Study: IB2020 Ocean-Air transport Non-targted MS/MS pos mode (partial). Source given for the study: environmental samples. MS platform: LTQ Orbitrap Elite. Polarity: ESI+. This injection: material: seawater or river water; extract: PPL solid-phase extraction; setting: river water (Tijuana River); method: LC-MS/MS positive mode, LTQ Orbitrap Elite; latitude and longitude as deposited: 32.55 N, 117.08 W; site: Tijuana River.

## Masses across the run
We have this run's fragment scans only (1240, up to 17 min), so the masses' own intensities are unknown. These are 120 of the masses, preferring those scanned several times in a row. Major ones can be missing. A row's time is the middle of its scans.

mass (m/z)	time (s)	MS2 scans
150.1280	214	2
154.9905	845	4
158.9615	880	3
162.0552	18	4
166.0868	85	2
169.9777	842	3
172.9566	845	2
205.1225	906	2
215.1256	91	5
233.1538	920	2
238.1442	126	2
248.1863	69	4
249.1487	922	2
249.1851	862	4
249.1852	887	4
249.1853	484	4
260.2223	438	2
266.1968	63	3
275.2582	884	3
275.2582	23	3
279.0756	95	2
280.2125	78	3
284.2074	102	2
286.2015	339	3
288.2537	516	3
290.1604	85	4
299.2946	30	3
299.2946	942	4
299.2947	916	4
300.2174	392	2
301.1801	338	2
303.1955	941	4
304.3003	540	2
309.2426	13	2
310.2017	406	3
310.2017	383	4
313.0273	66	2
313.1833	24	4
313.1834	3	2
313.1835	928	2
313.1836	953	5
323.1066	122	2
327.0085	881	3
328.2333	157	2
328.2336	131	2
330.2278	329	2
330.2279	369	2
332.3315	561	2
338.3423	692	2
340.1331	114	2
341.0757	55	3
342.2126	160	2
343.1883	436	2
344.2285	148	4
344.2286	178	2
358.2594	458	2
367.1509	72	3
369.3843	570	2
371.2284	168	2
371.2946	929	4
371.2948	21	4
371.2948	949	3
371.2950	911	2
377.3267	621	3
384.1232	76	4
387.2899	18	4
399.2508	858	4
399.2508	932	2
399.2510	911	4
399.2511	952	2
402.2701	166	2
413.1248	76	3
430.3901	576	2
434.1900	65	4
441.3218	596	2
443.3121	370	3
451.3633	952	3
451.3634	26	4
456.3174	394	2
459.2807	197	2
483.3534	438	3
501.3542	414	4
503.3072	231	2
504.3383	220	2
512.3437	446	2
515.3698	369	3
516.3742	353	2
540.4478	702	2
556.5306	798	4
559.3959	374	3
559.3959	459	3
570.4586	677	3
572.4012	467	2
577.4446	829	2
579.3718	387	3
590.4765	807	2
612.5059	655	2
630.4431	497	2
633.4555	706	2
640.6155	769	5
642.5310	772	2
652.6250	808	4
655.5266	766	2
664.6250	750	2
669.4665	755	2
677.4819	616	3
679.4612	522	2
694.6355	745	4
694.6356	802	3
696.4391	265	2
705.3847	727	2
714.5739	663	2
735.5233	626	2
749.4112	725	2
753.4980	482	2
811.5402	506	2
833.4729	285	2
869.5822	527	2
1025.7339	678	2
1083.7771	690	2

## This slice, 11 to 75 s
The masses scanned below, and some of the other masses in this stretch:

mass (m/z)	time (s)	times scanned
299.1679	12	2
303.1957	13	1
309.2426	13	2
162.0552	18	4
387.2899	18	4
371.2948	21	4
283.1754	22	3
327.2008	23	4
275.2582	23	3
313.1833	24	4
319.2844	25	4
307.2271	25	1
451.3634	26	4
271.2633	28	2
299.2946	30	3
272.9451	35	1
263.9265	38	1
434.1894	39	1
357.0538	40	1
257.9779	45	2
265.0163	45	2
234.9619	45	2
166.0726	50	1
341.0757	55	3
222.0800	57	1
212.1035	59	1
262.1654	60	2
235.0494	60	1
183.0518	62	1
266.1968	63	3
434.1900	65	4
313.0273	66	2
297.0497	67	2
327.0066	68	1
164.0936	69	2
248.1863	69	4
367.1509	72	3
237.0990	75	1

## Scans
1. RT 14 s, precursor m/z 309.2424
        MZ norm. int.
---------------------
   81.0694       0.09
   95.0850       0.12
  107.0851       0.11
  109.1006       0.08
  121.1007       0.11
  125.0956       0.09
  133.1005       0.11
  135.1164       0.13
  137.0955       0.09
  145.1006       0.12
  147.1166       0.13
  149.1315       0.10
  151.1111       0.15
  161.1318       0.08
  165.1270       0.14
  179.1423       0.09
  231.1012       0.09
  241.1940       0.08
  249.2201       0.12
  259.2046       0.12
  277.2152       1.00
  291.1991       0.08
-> Likely formula C19H32O3 ([M+H]+, ion C19H33O3+). Estimated probability 0.79. Likely class: Fatty Acyls.
Peaks:
- 81.0694: C6H9+
- 95.0850: C7H11+
- 107.0851: C8H11+
- 109.1006: C8H13+
- 121.1007: C9H13+ loss of C10H20O3
- 125.0956: C8H13O+ loss of C11H20O2
- 133.1005: C10H13+ loss of C9H20O3
- 135.1164: C10H15+ loss of C9H18O3
- 137.0955: C9H13O+ loss of C10H20O2
- 145.1006: C11H13+
- 147.1166: C11H15+ loss of C8H18O3
- 149.1315: C11H17+ loss of C8H16O3
- 151.1111: C10H15O+ loss of C9H18O2
- 161.1318: C12H17+ loss of C7H16O3
- 165.1270: C11H17O+ loss of C8H16O2
- 179.1423: C12H19O+ loss of C7H14O2
- 241.1940: C18H25+
- 249.2201: C17H29O+ loss of C2H4O2
- 259.2046: C18H27O+
- 277.2152: C18H29O2+ loss of CH4O

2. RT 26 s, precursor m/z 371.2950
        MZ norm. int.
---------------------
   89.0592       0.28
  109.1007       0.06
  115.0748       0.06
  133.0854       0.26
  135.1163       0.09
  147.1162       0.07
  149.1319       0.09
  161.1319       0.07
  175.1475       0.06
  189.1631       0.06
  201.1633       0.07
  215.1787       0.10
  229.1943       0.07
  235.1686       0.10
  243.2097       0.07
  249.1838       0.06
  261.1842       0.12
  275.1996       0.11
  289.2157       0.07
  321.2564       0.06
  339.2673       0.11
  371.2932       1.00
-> Likely Methyl Deoxycholate, COC(=O)CCC(C)C1CCC2C3CCC4CC(O)CCC4(C)C3CC(O)C12C or a close isomer (C25H42O4, [M+H-2H2O]+). Estimated probability 0.74. Likely class: Steroids and steroid derivatives.
Peaks:
- 109.1007: C8H13+
- 115.0748: C6H11O2+
- 135.1163: C10H15+
- 147.1162: C11H15+
- 149.1319: C11H17+
- 161.1319: C12H17+
- 175.1475: C13H19+ loss of C12H20O2
- 189.1631: C14H21+ loss of C11H18O2
- 201.1633: C15H21+ loss of C10H18O2
- 215.1787: C16H23+ loss of C9H16O2
- 229.1943: C17H25+ loss of C8H14O2
- 235.1686: C15H23O2+ loss of C10H16
- 243.2097: C18H27+ loss of C7H12O2
- 249.1838: C16H25O2+ loss of C9H14
- 261.1842: C17H25O2+ loss of C8H14
- 275.1996: C18H27O2+ loss of C7H12
- 289.2157: C19H29O2+ loss of C6H10
- 321.2564: C24H33+
- 339.2673: C24H35O+ loss of CH4O
- 371.2932: precursor
Chance of each structure for C25H42O4 [M+H-2H2O]+:
- 0.12 Methyl Deoxycholate, COC(=O)CCC(C)C1CCC2C3CCC4CC(O)CCC4(C)C3CC(O)C12C
- 0.04 COC(=O)CCC(C)C1CCC2C3C(O)CC4CC(O)CCC4(C)C3CCC12C
- 0.84 none of these

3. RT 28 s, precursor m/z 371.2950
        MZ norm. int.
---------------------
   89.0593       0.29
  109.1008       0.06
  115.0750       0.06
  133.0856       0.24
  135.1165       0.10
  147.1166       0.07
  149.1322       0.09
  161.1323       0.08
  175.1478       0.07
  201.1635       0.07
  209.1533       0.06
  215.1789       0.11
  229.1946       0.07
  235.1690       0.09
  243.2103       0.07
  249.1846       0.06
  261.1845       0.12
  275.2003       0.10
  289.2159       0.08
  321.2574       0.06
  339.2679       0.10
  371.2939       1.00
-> Likely Methyl Deoxycholate, COC(=O)CCC(C)C1CCC2C3CCC4CC(O)CCC4(C)C3CC(O)C12C or a close isomer (C25H42O4, [M+H-2H2O]+). Estimated probability 0.74. Likely class: Steroids and steroid derivatives.
Peaks:
- 109.1008: C8H13+
- 115.0750: C6H11O2+
- 135.1165: C10H15+
- 147.1166: C11H15+
- 149.1322: C11H17+
- 161.1323: C12H17+
- 175.1478: C13H19+ loss of C12H20O2
- 201.1635: C15H21+ loss of C10H18O2
- 209.1533: C13H21O2+ loss of C12H18
- 215.1789: C16H23+ loss of C9H16O2
- 229.1946: C17H25+ loss of C8H14O2
- 235.1690: C15H23O2+ loss of C10H16
- 243.2103: C18H27+ loss of C7H12O2
- 249.1846: C16H25O2+ loss of C9H14
- 261.1845: C17H25O2+ loss of C8H14
- 275.2003: C18H27O2+ loss of C7H12
- 289.2159: C19H29O2+ loss of C6H10
- 321.2574: C24H33+
- 339.2679: C24H35O+ loss of CH4O
- 371.2939: precursor
Chance of each structure for C25H42O4 [M+H-2H2O]+:
- 0.12 Methyl Deoxycholate, COC(=O)CCC(C)C1CCC2C3CCC4CC(O)CCC4(C)C3CC(O)C12C
- 0.04 COC(=O)CCC(C)C1CCC2C3C(O)CC4CC(O)CCC4(C)C3CCC12C
- 0.84 none of these

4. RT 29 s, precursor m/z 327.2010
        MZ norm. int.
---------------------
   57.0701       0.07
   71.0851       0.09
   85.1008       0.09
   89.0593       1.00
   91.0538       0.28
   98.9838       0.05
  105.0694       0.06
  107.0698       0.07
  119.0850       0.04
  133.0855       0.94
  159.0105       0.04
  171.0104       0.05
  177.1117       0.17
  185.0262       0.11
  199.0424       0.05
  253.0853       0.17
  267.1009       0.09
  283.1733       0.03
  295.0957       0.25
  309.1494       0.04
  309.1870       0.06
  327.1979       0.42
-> Likely heptaethylene glycol, OCCOCCOCCOCCOCCOCCOCCO or a close isomer (C14H30O8, [M+H]+). Estimated probability 0.82.
Peaks:
- 57.0701: C4H9+
- 71.0851: C5H11+
- 85.1008: C6H13+
- 89.0593: C4H9O2+
- 91.0538: C7H7+
- 105.0694: C8H9+
- 107.0698: C4H11O3+
- 133.0855: C6H13O3+ loss of C8H18O5
- 177.1117: C8H17O4+ loss of C6H14O4
- 327.1979: precursor
Chance of each structure for C14H30O8 [M+H]+:
- 0.44 heptaethylene glycol, OCCOCCOCCOCCOCCOCCOCCO
- 0.56 none of these

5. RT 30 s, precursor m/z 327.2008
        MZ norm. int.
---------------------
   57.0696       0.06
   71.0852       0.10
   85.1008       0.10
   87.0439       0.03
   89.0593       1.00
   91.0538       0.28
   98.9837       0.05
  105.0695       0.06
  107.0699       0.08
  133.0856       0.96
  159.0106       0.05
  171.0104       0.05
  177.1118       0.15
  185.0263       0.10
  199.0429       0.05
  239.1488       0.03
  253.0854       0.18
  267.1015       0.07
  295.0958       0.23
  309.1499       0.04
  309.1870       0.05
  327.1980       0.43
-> Likely heptaethylene glycol, OCCOCCOCCOCCOCCOCCOCCO or a close isomer (C14H30O8, [M+H]+). Estimated probability 0.82.
Peaks:
- 57.0696: C4H9+
- 71.0852: C5H11+
- 85.1008: C6H13+
- 89.0593: C4H9O2+
- 91.0538: C7H7+
- 105.0695: C8H9+
- 107.0699: C4H11O3+
- 133.0856: C6H13O3+ loss of C8H18O5
- 177.1118: C8H17O4+ loss of C6H14O4
- 327.1980: precursor
Chance of each structure for C14H30O8 [M+H]+:
- 0.44 heptaethylene glycol, OCCOCCOCCOCCOCCOCCOCCO
- 0.56 none of these

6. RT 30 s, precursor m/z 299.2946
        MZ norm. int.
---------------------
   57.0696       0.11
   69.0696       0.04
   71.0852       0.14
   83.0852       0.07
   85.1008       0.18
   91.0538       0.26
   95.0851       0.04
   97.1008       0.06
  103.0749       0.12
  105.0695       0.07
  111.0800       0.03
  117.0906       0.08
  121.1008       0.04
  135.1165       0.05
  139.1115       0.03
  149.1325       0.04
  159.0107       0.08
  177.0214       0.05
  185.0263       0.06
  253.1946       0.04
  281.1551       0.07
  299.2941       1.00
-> Likely formula C19H38O2 ([M+H]+, ion C19H39O2+). Estimated probability 0.99.
Peaks:
- 57.0696: C4H9+
- 69.0696: C5H9+
- 71.0852: C5H11+
- 83.0852: C6H11+
- 85.1008: C6H13+
- 95.0851: C7H11+
- 97.1008: C7H13+
- 103.0749: C5H11O2+ loss of C14H28
- 111.0800: C7H11O+
- 117.0906: C6H13O2+ loss of C13H26
- 121.1008: C9H13+
- 135.1165: C10H15+
- 139.1115: C9H15O+
- 149.1325: C11H17+
- 299.2941: precursor
Chance of each structure for C19H38O2 [M+H]+:
- 0.20 Methyl stearate, CCCCCCCCCCCCCCCCCC(=O)OC
- 0.80 none of these

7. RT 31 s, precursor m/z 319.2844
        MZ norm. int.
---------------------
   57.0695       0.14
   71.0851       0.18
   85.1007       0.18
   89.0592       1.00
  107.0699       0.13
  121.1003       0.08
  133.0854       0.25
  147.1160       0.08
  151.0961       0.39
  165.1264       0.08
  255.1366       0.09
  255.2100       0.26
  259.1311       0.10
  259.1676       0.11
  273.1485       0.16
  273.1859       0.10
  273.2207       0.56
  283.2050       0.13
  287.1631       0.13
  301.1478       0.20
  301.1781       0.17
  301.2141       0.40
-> Likely Triethylene Glycol Monododecyl Ether, CCCCCCCCCCCCOCCOCCOCCO or a close isomer (C18H38O4, [M+H]+). Estimated probability 0.84. Likely class: Organooxygen compounds.
Peaks:
- 57.0695: C4H9+
- 71.0851: C5H11+
- 85.1007: C6H13+
- 107.0699: C4H11O3+
- 121.1003: C9H13+
- 147.1160: C11H15+
- 151.0961: C6H15O4+ loss of C12H24
- 165.1264: C11H17O+
Chance of each structure for C18H38O4 [M+H]+:
- 0.24 Triethylene Glycol Monododecyl Ether, CCCCCCCCCCCCOCCOCCOCCO
- 0.76 none of these

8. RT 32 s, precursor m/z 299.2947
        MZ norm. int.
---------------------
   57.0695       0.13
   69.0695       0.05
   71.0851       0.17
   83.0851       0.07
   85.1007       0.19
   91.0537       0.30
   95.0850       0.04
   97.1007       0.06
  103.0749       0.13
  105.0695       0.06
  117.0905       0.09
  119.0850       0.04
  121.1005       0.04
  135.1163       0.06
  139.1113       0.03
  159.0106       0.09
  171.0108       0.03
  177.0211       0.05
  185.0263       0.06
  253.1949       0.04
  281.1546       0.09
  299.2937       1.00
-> Likely formula C19H38O2 ([M+H]+, ion C19H39O2+). Estimated probability 0.99.
Peaks:
- 57.0695: C4H9+
- 69.0695: C5H9+
- 71.0851: C5H11+
- 83.0851: C6H11+
- 85.1007: C6H13+
- 95.0850: C7H11+
- 97.1007: C7H13+
- 103.0749: C5H11O2+ loss of C14H28
- 117.0905: C6H13O2+ loss of C13H26
- 121.1005: C9H13+
- 135.1163: C10H15+
- 139.1113: C9H15O+
- 299.2937: precursor
Chance of each structure for C19H38O2 [M+H]+:
- 0.20 Methyl stearate, CCCCCCCCCCCCCCCCCC(=O)OC
- 0.80 none of these

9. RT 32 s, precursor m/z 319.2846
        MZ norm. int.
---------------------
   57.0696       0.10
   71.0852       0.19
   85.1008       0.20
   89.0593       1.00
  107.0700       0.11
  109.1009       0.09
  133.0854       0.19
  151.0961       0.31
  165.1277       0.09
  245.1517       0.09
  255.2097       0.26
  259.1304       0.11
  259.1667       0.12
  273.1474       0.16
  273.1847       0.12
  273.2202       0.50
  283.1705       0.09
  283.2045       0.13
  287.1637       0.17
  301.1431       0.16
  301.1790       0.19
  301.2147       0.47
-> Likely Triethylene Glycol Monododecyl Ether, CCCCCCCCCCCCOCCOCCOCCO or a close isomer (C18H38O4, [M+H]+).

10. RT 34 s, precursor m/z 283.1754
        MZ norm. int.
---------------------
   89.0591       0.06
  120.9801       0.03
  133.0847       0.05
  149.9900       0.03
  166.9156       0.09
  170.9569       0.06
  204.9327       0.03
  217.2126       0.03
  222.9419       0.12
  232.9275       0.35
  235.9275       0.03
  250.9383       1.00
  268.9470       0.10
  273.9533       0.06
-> Composition C12H27O7+; not identified further. A better scan would help confirm this. Some main peaks are unassigned, so the spectrum may be mixed.

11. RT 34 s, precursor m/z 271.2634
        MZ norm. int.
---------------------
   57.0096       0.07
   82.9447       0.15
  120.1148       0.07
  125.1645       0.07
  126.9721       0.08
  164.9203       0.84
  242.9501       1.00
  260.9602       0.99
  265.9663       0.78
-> Best ion formula, uncertain: C17H35O2+. A better scan would help confirm this.

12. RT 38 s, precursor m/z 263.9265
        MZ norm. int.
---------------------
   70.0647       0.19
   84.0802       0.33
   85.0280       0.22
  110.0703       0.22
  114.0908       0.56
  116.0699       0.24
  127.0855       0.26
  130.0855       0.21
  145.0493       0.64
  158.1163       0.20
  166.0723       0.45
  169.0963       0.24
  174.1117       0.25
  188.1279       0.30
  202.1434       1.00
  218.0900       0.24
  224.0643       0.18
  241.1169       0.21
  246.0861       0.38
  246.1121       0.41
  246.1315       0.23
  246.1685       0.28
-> Unassigned.

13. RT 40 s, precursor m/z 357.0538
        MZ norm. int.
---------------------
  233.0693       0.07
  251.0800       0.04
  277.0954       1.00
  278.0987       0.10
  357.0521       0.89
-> Losses from the precursor: SO3 to 277.0954. Ranked ion formulas (unconfirmed): C17H13N2O5S+ 0.09.

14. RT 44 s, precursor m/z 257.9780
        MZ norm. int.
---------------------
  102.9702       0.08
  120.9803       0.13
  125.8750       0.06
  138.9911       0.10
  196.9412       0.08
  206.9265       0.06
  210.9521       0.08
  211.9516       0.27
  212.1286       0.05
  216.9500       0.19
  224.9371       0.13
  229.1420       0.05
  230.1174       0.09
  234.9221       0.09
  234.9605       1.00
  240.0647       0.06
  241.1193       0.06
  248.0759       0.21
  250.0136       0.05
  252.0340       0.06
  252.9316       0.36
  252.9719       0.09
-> Reads as inorganic or metal-containing ion. Estimated probability 0.80.

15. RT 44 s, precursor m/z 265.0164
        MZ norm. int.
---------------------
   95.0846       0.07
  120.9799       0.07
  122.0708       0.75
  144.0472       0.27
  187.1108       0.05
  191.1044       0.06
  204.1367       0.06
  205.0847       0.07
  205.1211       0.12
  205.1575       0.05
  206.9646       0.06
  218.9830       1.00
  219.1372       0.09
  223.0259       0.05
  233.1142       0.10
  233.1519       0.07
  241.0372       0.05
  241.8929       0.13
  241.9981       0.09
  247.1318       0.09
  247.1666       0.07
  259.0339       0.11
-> Reads as inorganic or metal-containing ion. A better scan would help confirm this. Estimated probability 0.72.

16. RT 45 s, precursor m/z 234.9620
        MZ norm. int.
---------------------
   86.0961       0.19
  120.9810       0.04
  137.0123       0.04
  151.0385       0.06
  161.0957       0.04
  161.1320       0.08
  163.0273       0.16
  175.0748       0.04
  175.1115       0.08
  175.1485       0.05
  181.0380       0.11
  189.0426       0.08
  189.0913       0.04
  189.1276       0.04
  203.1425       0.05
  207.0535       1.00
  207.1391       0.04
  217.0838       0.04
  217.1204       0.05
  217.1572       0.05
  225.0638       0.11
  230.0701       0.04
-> Unknown.

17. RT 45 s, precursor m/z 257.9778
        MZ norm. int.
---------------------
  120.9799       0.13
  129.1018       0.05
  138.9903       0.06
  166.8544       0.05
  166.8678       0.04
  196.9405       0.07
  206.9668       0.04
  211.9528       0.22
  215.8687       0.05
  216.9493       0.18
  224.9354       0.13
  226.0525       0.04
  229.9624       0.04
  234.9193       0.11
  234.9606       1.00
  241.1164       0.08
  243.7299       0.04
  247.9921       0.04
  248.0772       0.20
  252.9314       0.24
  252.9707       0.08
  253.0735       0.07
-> Reads as inorganic or metal-containing ion. Estimated probability 0.80.

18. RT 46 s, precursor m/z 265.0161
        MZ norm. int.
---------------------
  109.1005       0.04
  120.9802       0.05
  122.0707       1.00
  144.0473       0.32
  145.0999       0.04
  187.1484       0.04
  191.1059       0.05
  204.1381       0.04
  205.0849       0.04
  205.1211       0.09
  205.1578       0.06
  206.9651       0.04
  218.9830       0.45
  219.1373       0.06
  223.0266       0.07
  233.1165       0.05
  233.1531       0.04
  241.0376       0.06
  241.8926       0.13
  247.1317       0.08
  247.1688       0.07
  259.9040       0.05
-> Reads as inorganic or metal-containing ion. A better scan would help confirm this. Estimated probability 0.78.

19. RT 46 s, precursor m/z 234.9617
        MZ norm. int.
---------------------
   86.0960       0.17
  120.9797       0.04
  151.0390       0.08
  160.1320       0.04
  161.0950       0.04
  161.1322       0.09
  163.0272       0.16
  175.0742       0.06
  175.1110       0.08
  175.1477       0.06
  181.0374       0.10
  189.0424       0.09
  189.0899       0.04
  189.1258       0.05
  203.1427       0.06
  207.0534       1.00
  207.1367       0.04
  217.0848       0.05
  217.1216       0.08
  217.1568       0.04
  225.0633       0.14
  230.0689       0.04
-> Unassigned.

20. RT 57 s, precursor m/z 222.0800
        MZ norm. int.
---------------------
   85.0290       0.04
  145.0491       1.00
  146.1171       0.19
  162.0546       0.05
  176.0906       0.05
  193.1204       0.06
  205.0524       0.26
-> Best ion formula, uncertain: C8H16NO4S+. The call may need more than this one scan. Estimated probability 0.82.
Peaks:
- 145.0491: C6H9O4+ loss of C2H7NS
- 176.0906: C7H14NO4+ loss of CH2S
- 205.0524: C8H13O4S+ loss of NH3

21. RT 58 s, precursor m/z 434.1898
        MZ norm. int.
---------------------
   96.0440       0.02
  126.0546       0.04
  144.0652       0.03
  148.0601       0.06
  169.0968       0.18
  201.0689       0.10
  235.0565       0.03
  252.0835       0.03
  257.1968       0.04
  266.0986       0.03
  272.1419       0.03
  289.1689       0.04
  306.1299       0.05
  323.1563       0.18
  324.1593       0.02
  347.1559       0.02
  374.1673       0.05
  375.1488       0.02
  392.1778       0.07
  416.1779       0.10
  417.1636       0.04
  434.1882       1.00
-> Losses from the precursor: H2O to 416.1779, C2H2O to 392.1778, C2H4O2 to 374.1673. Small ions: 169.0968 C8H13N2O2+, 148.0601 C5H10NO4+, 144.0652 C6H10NO3+, 126.0546 C6H8NO2+, 96.0440 C5H6NO+. Ranked ion formulas (unconfirmed): C17H32N5O4S2+ 0.20.

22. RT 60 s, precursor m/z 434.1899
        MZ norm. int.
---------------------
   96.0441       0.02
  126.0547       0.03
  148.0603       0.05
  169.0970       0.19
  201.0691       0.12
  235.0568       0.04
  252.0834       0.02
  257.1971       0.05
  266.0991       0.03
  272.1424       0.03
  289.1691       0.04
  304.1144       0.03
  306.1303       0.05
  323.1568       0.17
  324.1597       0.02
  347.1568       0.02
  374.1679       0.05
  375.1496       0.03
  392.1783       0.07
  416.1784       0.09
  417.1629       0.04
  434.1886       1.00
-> Losses from the precursor: H2O to 416.1784, C2H2O to 392.1783, C2H4O2 to 374.1679. Ranked ion formulas (unconfirmed): C25H28N3O2S+ 0.61; C19H29N3NaO7+ 0.18. Top candidate: [M+H]+ of C25H27N3O2S. Assuming C25H28N3O2S+: assigned ions: 417.1629 C25H25N2O2S+, 416.1784 C25H26N3OS+, 392.1783 C23H26N3OS+, 375.1496 C23H23N2OS+, 374.1679 C23H24N3S+, 347.1568 C22H23N2S+, 323.1568 C20H23N2S+, 306.1303 C20H20NS+, 304.1144 C20H18NS+, 289.1691 C20H21N2+, 266.0991 C17H16NS+, 252.0834 C16H14NS+, 235.0568 C16H11S+, 169.0970 C8H13N2O2+, 126.0547 C6H8NO2+, 96.0441 C5H6NO+.

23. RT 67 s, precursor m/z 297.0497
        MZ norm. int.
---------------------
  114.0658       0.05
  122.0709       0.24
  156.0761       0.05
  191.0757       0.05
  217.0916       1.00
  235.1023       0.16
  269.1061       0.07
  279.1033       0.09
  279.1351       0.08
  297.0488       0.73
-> Losses from the precursor: SO3 to 217.0916. Small ions: 122.0709 C6H8N3+.

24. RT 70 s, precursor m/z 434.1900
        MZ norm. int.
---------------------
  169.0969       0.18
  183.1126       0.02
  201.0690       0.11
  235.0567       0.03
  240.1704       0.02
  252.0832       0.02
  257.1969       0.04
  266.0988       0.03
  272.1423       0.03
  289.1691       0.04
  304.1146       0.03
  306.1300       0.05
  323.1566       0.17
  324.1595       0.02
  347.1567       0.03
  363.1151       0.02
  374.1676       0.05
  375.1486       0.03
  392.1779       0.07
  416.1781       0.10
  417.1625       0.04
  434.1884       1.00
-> Losses from the precursor: NH3 to 417.1625, H2O to 416.1781, C2H2O to 392.1779, C2H4O2 to 374.1676. Ranked ion formulas (unconfirmed): C25H28N3O2S+ 0.83. Top candidate: [M+H]+ of C25H27N3O2S. Assuming C25H28N3O2S+: fragment formulas: 417.1625 C25H25N2O2S+, 416.1781 C25H26N3OS+, 392.1779 C23H26N3OS+, 374.1676 C23H24N3S+, 363.1151 C21H19N2O2S+, 347.1567 C22H23N2S+, 323.1566 C20H23N2S+, 306.1300 C20H20NS+, 304.1146 C20H18NS+, 289.1691 C20H21N2+, 266.0988 C17H16NS+, 252.0832 C16H14NS+, 235.0567 C16H11S+, 183.1126 C9H15N2O2+, 169.0969 C8H13N2O2+.

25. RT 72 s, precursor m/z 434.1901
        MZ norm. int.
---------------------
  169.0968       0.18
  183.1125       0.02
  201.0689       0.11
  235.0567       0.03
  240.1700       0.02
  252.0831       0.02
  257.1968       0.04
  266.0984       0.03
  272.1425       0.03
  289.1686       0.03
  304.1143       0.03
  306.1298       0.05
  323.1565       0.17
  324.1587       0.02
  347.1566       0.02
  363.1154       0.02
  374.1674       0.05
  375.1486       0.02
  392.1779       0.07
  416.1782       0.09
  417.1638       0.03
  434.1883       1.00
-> Losses from the precursor: H2O to 416.1782, C2H2O to 392.1779, C2H4O2 to 374.1674. Ranked ion formulas (unconfirmed): C25H28N3O2S+ 0.85. Top candidate: [M+H]+ of C25H27N3O2S. Assuming C25H28N3O2S+: fragment formulas: 416.1782 C25H26N3OS+, 392.1779 C23H26N3OS+, 374.1674 C23H24N3S+, 363.1154 C21H19N2O2S+, 347.1566 C22H23N2S+, 323.1565 C20H23N2S+, 306.1298 C20H20NS+, 304.1143 C20H18NS+, 289.1686 C20H21N2+, 266.0984 C17H16NS+, 252.0831 C16H14NS+, 235.0567 C16H11S+, 183.1125 C9H15N2O2+, 169.0968 C8H13N2O2+.

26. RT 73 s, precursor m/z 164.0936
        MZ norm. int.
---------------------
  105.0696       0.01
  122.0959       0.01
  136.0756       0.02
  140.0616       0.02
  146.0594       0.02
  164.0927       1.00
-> Small ions: 136.0756 C8H10NO+, 122.0959 C8H12N+, 105.0696 C8H9+. Often a marker: 136.0756 (tyrosine immonium); isomers are possible.

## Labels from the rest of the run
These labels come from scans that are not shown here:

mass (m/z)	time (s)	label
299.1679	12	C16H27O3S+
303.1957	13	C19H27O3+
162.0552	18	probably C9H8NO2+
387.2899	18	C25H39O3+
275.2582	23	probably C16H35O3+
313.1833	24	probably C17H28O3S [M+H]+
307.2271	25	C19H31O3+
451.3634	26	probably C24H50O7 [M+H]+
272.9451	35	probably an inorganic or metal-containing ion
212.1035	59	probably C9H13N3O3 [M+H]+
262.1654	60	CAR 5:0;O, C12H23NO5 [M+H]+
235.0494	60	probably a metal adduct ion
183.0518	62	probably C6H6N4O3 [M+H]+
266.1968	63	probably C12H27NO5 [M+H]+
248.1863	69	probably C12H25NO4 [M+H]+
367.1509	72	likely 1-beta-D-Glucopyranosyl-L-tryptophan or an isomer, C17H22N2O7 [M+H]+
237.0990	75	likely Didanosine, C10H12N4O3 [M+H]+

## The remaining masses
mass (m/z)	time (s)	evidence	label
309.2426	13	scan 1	probably C19H32O3 [M+H]+
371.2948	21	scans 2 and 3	likely Methyl Deoxycholate or an isomer, C25H42O4 [M+H-2H2O]+
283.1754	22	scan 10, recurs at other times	probably C12H27O7+ (the spectrum may be mixed) (perhaps background, or a peak's tail)
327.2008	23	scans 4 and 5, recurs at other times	likely heptaethylene glycol or an isomer, C14H30O8 [M+H]+, usually a lab contaminant (perhaps background, or a peak's tail)
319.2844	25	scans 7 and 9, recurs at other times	likely Triethylene Glycol Monododecyl Ether or an isomer, C18H38O4 [M+H]+, usually a lab contaminant (perhaps background, or a peak's tail)
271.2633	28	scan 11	tentatively C17H35O2+
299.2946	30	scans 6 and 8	probably C19H38O2 [M+H]+
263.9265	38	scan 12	unknown
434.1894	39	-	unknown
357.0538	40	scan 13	unknown
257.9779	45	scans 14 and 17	probably an inorganic or metal-containing ion
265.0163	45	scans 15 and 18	probably an inorganic or metal-containing ion
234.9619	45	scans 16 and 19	unknown
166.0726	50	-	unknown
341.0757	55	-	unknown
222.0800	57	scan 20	tentatively C8H16NO4S+
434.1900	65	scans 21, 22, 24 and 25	unknown
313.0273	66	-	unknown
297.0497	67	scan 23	unknown
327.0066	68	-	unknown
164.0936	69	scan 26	unknown